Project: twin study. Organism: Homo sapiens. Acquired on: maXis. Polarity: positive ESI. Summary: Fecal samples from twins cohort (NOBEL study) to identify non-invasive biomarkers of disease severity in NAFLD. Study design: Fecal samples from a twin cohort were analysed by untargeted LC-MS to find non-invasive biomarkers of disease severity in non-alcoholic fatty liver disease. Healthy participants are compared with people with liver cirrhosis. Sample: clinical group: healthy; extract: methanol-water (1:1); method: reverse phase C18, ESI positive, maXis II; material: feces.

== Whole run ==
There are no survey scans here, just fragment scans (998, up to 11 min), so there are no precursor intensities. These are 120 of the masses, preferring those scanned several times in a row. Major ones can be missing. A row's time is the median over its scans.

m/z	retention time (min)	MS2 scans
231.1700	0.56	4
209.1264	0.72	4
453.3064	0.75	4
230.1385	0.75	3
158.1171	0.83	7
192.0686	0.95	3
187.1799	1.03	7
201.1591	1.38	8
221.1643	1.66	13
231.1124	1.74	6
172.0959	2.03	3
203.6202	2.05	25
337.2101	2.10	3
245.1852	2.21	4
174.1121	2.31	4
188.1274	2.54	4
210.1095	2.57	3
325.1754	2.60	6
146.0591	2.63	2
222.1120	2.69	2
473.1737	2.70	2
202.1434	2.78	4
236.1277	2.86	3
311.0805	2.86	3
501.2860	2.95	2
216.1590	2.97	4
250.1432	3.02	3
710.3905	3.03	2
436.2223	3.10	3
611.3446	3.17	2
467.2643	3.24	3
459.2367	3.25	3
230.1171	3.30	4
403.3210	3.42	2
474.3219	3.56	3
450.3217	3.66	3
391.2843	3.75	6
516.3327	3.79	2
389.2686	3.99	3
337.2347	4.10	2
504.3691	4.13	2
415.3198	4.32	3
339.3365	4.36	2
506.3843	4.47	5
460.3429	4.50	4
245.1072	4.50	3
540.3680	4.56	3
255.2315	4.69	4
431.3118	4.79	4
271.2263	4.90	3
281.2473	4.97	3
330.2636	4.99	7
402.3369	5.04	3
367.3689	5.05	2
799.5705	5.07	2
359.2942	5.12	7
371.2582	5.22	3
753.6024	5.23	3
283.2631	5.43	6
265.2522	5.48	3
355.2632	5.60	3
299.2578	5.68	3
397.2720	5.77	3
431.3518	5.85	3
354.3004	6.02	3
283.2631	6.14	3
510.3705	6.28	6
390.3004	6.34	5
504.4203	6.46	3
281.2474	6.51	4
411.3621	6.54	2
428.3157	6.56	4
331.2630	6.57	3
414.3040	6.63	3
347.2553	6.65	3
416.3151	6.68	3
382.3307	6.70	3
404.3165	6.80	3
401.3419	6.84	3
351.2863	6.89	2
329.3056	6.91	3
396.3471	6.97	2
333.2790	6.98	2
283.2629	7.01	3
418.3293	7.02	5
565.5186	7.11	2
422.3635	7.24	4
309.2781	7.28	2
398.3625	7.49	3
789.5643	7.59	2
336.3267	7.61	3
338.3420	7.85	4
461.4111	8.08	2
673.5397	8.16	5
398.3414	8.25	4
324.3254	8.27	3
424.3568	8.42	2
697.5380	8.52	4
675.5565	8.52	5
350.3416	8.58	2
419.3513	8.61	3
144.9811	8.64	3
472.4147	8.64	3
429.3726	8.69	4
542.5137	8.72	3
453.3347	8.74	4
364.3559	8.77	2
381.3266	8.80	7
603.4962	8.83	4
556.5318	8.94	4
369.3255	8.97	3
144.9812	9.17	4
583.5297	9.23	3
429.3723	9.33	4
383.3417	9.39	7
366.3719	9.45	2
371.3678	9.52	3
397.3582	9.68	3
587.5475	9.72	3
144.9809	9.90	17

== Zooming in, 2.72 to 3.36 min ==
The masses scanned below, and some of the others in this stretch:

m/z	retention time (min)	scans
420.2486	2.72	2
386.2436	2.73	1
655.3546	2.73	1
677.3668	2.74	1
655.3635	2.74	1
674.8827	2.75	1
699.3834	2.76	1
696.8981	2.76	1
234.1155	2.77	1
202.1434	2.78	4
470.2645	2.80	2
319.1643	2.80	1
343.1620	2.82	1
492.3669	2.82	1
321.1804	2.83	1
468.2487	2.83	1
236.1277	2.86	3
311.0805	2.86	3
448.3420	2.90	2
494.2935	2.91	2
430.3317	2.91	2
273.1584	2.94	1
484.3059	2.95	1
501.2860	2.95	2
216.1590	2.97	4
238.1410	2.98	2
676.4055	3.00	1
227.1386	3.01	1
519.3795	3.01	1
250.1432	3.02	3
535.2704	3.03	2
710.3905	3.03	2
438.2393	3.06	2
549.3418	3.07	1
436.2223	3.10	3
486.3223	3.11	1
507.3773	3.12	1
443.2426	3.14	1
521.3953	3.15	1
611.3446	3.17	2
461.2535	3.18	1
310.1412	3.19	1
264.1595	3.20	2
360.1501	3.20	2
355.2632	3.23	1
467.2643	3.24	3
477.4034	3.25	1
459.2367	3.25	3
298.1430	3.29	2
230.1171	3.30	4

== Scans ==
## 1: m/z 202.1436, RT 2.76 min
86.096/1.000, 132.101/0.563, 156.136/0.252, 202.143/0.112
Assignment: Composition C10H20NO3+; not identified further.
Peaks: 202.143 precursor; 132.101 C6H14NO2+; 86.096 C5H12N+

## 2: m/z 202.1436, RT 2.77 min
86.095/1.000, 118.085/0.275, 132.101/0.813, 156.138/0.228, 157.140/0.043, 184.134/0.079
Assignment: Composition C10H20NO3+; not identified further.
Peaks: 156.138 C9H18NO+; 132.101 C6H14NO2+; 86.095 C5H12N+

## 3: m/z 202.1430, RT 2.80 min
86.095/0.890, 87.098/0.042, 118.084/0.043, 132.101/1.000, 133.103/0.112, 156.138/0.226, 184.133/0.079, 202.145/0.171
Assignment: Composition C10H20NO3+; not identified further. Likely class: Carboxylic acids and derivatives. A better scan would help confirm this.
Peaks: 184.133 C10H18NO2+; 156.138 C9H18NO+; 132.101 C6H14NO2+

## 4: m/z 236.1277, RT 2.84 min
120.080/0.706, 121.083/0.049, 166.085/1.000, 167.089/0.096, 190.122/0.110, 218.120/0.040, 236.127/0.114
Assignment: [M+H]+, C13H17NO3, c1cccc(CC(NC(=O)CCC)C(=O)O)c1, Phe-C4:0 [level 2].
Peaks: 236.127 precursor; 190.122 C12H16NO+; 166.085 C9H12NO2+ from *NC(Cc1ccccc1)C(=O)O; 120.080 C8H10N+ phenylalanine immonium

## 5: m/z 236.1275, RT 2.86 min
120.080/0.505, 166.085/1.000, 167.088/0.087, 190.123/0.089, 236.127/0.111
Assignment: Tentative composition C13H18NO3+. Likely class: Carboxylic acids and derivatives.
Structure candidates for C13H17NO3 [M+H]+, most likely first: 2-(2-methylpropanoylamino)-3-phenylpropanoic acid, CC(C)C(=O)NC(Cc1ccccc1)C(=O)O, p=0.29; Phe-C4:0, CCCC(=O)NC(Cc1ccccc1)C(=O)O, p=0.16; something else, p=0.55
Peaks: 236.127 precursor; 166.085 C9H12NO2+; 120.080 C8H10N+

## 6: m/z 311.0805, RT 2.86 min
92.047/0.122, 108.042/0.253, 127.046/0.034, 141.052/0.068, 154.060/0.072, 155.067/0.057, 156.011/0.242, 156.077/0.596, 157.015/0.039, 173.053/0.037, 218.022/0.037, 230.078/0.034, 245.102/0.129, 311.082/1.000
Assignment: Tentative: Sulfadimethoxine (C12H14N4O4S, [M+H]+), COc1cc(NS(=O)(=O)c2ccc(N)cc2)nc(OC)n1, or a close isomer. Alternative with the same formula: Sulfadoxine (COc1ncnc(NS(=O)(=O)c2ccc(N)cc2)c1OC).
Peaks: 311.082 precursor; 245.102 C12H13N4O2+; 218.022 C6H8N3O4S+; 156.011 C6H6NO2S+; 154.060 C6H8N3O2+; 141.052 C5H7N3O2+•

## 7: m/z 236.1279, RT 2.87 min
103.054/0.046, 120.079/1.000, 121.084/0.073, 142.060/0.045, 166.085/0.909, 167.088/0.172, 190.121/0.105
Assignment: Phe-C4:0, C13H17NO3, [M+H]+, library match (level 2). SMILES CCCC(=O)NC(Cc1ccccc1)C(=O)O.
Peaks: 190.121 C12H16NO+; 166.085 C9H12NO2+ from *NC(Cc1ccccc1)C(=O)O; 120.079 C8H10N+ phenylalanine immonium; 103.054 C8H7+

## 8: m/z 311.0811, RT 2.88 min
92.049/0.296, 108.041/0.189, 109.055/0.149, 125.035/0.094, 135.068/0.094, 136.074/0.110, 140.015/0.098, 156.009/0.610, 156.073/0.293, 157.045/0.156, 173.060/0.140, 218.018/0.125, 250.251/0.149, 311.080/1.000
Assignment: [M+H]+ of C12H14N4O4S; best candidate, uncertain: Sulfadimethoxine, COc1cc(NS(=O)(=O)c2ccc(N)cc2)nc(OC)n1.
Structure candidates for C12H14N4O4S [M+H]+, most likely first: Sulfadimethoxine, COc1cc(NS(=O)(=O)c2ccc(N)cc2)nc(OC)n1, p=0.58; Sulfadoxine, COc1ncnc(NS(=O)(=O)c2ccc(N)cc2)c1OC, p=0.11; sulphamoprine, COc1cc(OC)nc(NS(=O)(=O)c2ccc(N)cc2)n1, p=0.05; COc1cc(NS(=O)(=O)c2ccc(N)cc2)nc(CO)n1 (in silico), p=0.04; something else, p=0.22
Peaks: 311.080 precursor; 156.009 C4H4N4OS+•; 140.015 C6H6NOS+; 136.074 C8H10NO+; 135.068 C8H9NO+•; 92.049 C6H6N+

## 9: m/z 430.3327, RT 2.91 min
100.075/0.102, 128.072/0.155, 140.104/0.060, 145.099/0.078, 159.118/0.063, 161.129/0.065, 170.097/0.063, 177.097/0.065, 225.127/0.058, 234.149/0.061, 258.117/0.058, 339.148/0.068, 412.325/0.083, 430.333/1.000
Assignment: Low-mass fragments fit 100.075 C5H10NO+.

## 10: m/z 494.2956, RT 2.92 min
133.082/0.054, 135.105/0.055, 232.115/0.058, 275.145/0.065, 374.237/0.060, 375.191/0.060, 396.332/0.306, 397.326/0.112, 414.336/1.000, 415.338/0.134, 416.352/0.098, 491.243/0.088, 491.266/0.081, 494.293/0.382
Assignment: C27H44NO5S+; most likely C27H43NO5S as [M+H]+. No structure assigned. A better scan would help confirm this.
Peaks: 494.293 precursor; 414.336 C27H44NO2+; 275.145 C17H23OS+; 232.115 C14H18NS+

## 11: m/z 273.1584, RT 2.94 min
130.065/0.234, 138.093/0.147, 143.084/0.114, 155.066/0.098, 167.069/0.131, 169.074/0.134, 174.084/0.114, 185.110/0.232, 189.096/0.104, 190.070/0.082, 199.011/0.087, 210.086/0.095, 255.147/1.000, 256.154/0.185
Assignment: Losses from the precursor: H2O to 255.147. Tentative formulas, best first: C16H21N2O2+, score 0.92. If right, neutral C16H20N2O2, [M+H]+. Under C16H21N2O2+: fragments: 255.147 C16H19N2O+, 143.084 C11H11+, 130.065 C9H8N+.

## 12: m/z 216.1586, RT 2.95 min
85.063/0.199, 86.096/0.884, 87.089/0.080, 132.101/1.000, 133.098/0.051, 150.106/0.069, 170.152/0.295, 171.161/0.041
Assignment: C11H22NO3+; most likely C11H21NO3 as [M+H]+. No structure assigned. Likely class: Carboxylic acids and derivatives.
Structure candidates for C11H21NO3 [M+H]+, most likely first: 4-methyl-2-(3-methylbutanoylamino)pentanoic acid, CC(C)CC(=O)NC(CC(C)C)C(=O)O (in silico), p=0.05; 4-methyl-2-(2-methylbutanoylamino)pentanoic acid, CCC(C)C(=O)NC(CC(C)C)C(=O)O, p=0.05; something else, p=0.90
Peaks: 170.152 C10H20NO+; 132.101 C6H14NO2+; 86.096 C5H12N+

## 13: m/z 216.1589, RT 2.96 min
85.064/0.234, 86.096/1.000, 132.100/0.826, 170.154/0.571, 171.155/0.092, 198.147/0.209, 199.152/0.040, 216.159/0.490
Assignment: C11H22NO3+; most likely C11H21NO3 as [M+H]+. No structure assigned. Likely class: Carboxylic acids and derivatives.
Structure candidates for C11H21NO3 [M+H]+, most likely first: 4-methyl-2-(3-methylbutanoylamino)pentanoic acid, CC(C)CC(=O)NC(CC(C)C)C(=O)O (in silico), p=0.05; 4-methyl-2-(2-methylbutanoylamino)pentanoic acid, CCC(C)C(=O)NC(CC(C)C)C(=O)O, p=0.05; something else, p=0.90
Peaks: 216.159 precursor; 198.147 C11H20NO2+; 132.100 C6H14NO2+; 86.096 C5H12N+; 85.064 C5H9O+

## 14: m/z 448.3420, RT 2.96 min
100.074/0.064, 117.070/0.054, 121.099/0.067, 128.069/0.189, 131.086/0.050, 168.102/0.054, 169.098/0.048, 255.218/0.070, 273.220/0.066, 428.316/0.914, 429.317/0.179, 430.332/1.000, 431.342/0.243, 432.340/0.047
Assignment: Tentative composition C27H46NO4+.

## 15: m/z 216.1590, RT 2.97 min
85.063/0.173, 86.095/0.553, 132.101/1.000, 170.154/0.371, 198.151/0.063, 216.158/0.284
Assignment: C11H22NO3+; most likely C11H21NO3 as [M+H]+. No structure assigned.
Structure candidates for C11H21NO3 [M+H]+, most likely first: 4-methyl-2-(3-methylbutanoylamino)pentanoic acid, CC(C)CC(=O)NC(CC(C)C)C(=O)O (in silico), p=0.05; 4-methyl-2-(2-methylbutanoylamino)pentanoic acid, CCC(C)C(=O)NC(CC(C)C)C(=O)O, p=0.05; something else, p=0.90
Peaks: 216.158 precursor; 170.154 C10H20NO+; 132.101 C6H14NO2+; 86.095 C5H12N+

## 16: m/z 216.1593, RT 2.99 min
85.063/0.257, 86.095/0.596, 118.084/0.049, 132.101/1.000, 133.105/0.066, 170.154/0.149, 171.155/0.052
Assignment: C11H22NO3+; most likely C11H21NO3 as [M+H]+. No structure assigned.
Structure candidates for C11H21NO3 [M+H]+, most likely first: 4-methyl-2-(3-methylbutanoylamino)pentanoic acid, CC(C)CC(=O)NC(CC(C)C)C(=O)O (in silico), p=0.05; 4-methyl-2-(2-methylbutanoylamino)pentanoic acid, CCC(C)C(=O)NC(CC(C)C)C(=O)O, p=0.05; something else, p=0.90
Peaks: 132.101 C6H14NO2+; 86.095 C5H12N+; 85.063 C5H9O+

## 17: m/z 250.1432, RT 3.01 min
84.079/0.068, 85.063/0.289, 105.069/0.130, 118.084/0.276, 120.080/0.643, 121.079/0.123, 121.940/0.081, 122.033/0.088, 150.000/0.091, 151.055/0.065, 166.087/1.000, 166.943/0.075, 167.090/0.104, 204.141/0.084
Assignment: Composition C14H20NO3+; not identified further. A better scan would help confirm this.

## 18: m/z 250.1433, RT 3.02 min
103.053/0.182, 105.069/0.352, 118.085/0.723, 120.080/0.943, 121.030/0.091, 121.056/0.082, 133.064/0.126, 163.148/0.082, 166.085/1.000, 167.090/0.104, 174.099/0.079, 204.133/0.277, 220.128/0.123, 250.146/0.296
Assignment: Composition C14H20NO3+; not identified further.
Peaks: 166.085 C9H12NO2+; 163.148 C12H19+; 133.064 C9H9O+; 120.080 C8H10N+; 118.085 C5H12NO2+; 105.069 C8H9+; 103.053 C8H7+

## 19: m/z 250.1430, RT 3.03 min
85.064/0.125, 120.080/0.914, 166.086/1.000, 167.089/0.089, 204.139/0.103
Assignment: Composition C14H20NO3+; not identified further.
Peaks: 166.086 C9H12NO2+; 120.080 C8H10N+; 85.064 C5H9O+

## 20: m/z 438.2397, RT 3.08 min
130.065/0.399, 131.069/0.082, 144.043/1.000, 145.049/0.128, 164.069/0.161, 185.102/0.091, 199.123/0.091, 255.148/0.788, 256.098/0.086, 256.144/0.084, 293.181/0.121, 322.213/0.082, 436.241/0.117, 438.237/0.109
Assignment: Tentative composition C25H32N3O4+. A better scan would help confirm this.
Peaks: 438.237 precursor; 322.213 C22H28NO+; 256.144 C15H18N3O+; 255.148 C16H19N2O+; 199.123 C13H15N2+; 164.069 C9H10NO2+; 144.043 C9H6NO+; 130.065 C9H8N+

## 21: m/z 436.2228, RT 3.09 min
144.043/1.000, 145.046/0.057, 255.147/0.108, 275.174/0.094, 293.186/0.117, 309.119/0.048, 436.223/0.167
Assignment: Tentative composition C25H30N3O4+. A better scan would help confirm this.
Peaks: 293.186 C16H25N2O3+; 275.174 C16H23N2O2+; 255.147 C16H19N2O+; 144.043 C9H6NO+

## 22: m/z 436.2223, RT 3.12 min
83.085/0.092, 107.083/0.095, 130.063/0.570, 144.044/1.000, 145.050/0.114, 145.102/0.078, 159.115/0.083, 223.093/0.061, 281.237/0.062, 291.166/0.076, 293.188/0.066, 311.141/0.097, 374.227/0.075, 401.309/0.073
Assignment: C25H30N3O4+; most likely C25H29N3O4 as [M+H]+. No structure assigned.
Peaks: 311.141 C23H19O+; 293.188 C21H25O+; 144.044 C9H6NO+; 83.085 C6H11+

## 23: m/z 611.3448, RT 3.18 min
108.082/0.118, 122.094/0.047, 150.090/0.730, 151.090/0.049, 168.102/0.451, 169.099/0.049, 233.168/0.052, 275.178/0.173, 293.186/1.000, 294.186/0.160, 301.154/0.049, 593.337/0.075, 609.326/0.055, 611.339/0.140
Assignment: C33H47N4O7+; most likely C33H46N4O7 as [M+H]+. No structure assigned. A better scan would help confirm this.
Peaks: 611.339 precursor; 301.154 C17H21N2O3+; 293.186 C19H23N3+•; 275.178 C21H23+; 169.099 C13H13+; 150.090 C9H12NO+

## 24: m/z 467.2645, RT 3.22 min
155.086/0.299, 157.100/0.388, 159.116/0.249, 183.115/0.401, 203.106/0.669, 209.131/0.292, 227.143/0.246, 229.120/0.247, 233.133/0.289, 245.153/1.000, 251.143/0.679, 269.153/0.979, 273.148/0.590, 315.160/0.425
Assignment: C25H39O8+; most likely C25H38O8 as [M+H]+. No structure assigned.
Peaks: 273.148 C17H21O3+; 251.143 C18H19O+; 245.153 C16H21O2+; 229.120 C15H17O2+; 227.143 C16H19O+; 209.131 C16H17+; 203.106 C13H15O2+; 183.115 C14H15+; 159.116 C12H15+; 157.100 C12H13+

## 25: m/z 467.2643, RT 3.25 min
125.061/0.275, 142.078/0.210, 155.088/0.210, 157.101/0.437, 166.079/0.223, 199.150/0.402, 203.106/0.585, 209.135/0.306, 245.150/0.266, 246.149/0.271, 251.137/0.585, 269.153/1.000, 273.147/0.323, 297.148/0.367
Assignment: Tentative composition C25H39O8+. A better scan would help confirm this. Much of the strong signal is not assigned to this ion.

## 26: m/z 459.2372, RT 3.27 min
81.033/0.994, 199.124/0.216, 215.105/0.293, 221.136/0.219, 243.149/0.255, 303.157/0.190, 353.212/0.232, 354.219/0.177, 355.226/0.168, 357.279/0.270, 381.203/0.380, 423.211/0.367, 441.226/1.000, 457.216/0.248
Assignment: C26H35O7+; most likely C26H34O7 as [M+H]+. No structure assigned.
Structure candidates for C26H34O7 [M+H]+, most likely first: CC1(C)C(O)CC(=O)C2(C)C1CC(O)C1(C)C2CCC2(C)C(c3ccoc3)OC(=O)C3OC321, p=0.15; something else, p=0.85
Peaks: 441.226 C26H33O6+; 381.203 C24H29O4+; 355.226 C23H31O3+; 354.219 C23H30O3+•; 303.157 C18H23O4+; 215.105 C14H15O2+; 81.033 C5H5O+

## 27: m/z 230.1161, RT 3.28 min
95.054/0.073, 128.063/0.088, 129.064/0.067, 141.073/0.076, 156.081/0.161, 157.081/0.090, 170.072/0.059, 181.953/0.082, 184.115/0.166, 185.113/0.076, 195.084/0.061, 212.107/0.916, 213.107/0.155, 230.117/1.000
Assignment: Composition C14H16NO2+; not identified further. A better scan would help confirm this.
Peaks: 230.117 precursor; 212.107 C14H14NO+

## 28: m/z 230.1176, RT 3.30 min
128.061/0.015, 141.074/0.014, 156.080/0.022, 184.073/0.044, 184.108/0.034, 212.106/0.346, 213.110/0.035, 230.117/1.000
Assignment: Composition C14H16NO2+; not identified further. A better scan would help confirm this.
Peaks: 230.117 precursor; 212.106 C14H14NO+; 156.080 C11H10N+

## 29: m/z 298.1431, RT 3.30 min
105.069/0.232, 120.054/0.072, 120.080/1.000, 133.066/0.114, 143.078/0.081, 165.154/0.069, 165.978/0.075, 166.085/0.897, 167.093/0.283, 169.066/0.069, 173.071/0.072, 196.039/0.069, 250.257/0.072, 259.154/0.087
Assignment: Tentatively 3-phenyl-2-(3-phenylpropanoylamino)propanoic acid, O=C(CCc1ccccc1)NC(Cc1ccccc1)C(=O)O or a related isomer (C18H19NO3, [M+H]+). A better scan would help confirm this.
Structure candidates for C18H19NO3 [M+H]+, most likely first: 3-phenyl-2-(3-phenylpropanoylamino)propanoic acid, O=C(CCc1ccccc1)NC(Cc1ccccc1)C(=O)O, p=0.30; something else, p=0.70
Peaks: 167.093 C9H13NO2+•; 166.085 C9H12NO2+; 120.080 C8H10N+; 105.069 C8H9+

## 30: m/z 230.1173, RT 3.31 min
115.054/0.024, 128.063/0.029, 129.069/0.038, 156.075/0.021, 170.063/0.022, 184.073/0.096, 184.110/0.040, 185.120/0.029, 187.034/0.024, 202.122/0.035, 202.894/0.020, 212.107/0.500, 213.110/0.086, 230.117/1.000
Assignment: Composition C14H16NO2+; not identified further. A better scan would help confirm this.
Peaks: 230.117 precursor; 212.107 C14H14NO+; 202.122 C13H16NO+; 129.069 C10H9+; 115.054 C9H7+

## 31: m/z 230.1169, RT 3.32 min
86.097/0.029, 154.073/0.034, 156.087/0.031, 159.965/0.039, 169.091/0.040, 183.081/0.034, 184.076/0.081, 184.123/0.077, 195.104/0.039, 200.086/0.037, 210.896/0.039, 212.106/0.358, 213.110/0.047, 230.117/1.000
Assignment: Composition C14H16NO2+; not identified further.
Peaks: 230.117 precursor; 212.106 C14H14NO+; 195.104 C14H13N+•

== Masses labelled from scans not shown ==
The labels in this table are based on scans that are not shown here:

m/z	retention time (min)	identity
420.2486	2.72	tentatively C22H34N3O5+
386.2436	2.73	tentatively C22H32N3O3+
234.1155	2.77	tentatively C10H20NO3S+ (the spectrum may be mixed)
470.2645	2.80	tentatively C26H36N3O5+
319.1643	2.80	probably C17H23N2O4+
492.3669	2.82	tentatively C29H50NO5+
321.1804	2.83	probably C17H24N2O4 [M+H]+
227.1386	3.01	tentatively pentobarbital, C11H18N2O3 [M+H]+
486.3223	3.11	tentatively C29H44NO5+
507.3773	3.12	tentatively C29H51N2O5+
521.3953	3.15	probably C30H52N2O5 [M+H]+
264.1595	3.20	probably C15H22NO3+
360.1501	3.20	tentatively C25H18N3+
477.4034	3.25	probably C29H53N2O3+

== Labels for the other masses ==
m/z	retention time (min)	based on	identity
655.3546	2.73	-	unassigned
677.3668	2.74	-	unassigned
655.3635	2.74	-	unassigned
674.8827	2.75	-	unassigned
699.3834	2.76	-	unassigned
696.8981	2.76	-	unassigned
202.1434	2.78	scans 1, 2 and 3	C10H20NO3+
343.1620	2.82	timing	probably [M+Na]+ of the molecule that gives 321.1804 (C17H24N2O4)
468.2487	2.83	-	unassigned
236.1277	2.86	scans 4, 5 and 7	putatively Phe-C4:0, C13H17NO3 [M+H]+
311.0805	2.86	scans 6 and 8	tentatively Sulfadimethoxine or an isomer, C12H14N4O4S [M+H]+, often an added standard
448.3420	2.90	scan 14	tentatively C27H46NO4+
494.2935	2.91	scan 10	probably C27H43NO5S [M+H]+
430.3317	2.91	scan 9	unassigned
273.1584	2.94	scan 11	unassigned
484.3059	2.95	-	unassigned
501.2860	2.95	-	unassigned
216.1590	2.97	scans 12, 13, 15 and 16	probably C11H21NO3 [M+H]+
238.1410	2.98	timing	probably [M+Na]+ of the molecule that gives 216.1590 (C11H21NO3)
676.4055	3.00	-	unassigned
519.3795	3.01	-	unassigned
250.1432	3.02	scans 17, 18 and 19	probably C14H20NO3+
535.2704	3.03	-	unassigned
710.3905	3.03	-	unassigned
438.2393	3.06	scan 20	tentatively C25H32N3O4+
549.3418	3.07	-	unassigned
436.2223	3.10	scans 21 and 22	probably C25H29N3O4 [M+H]+
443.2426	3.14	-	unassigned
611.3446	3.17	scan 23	probably C33H46N4O7 [M+H]+
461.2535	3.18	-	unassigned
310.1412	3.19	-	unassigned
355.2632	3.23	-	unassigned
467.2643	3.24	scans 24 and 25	probably C25H38O8 [M+H]+
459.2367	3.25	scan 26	probably C26H34O7 [M+H]+
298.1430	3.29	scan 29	tentatively 3-phenyl-2-(3-phenylpropanoylamino)propanoic acid or an isomer, C18H19NO3 [M+H]+
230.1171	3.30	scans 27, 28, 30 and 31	probably C14H16NO2+

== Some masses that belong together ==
- At 2.83 min, 2 masses probably come from one molecule, C17H24N2O4: 321.1804 [M+H]+ and 343.1620 [M+Na]+.
- At 2.97 min, 2 masses probably come from one molecule, C11H21NO3: 216.1590 [M+H]+ and 238.1410 [M+Na]+.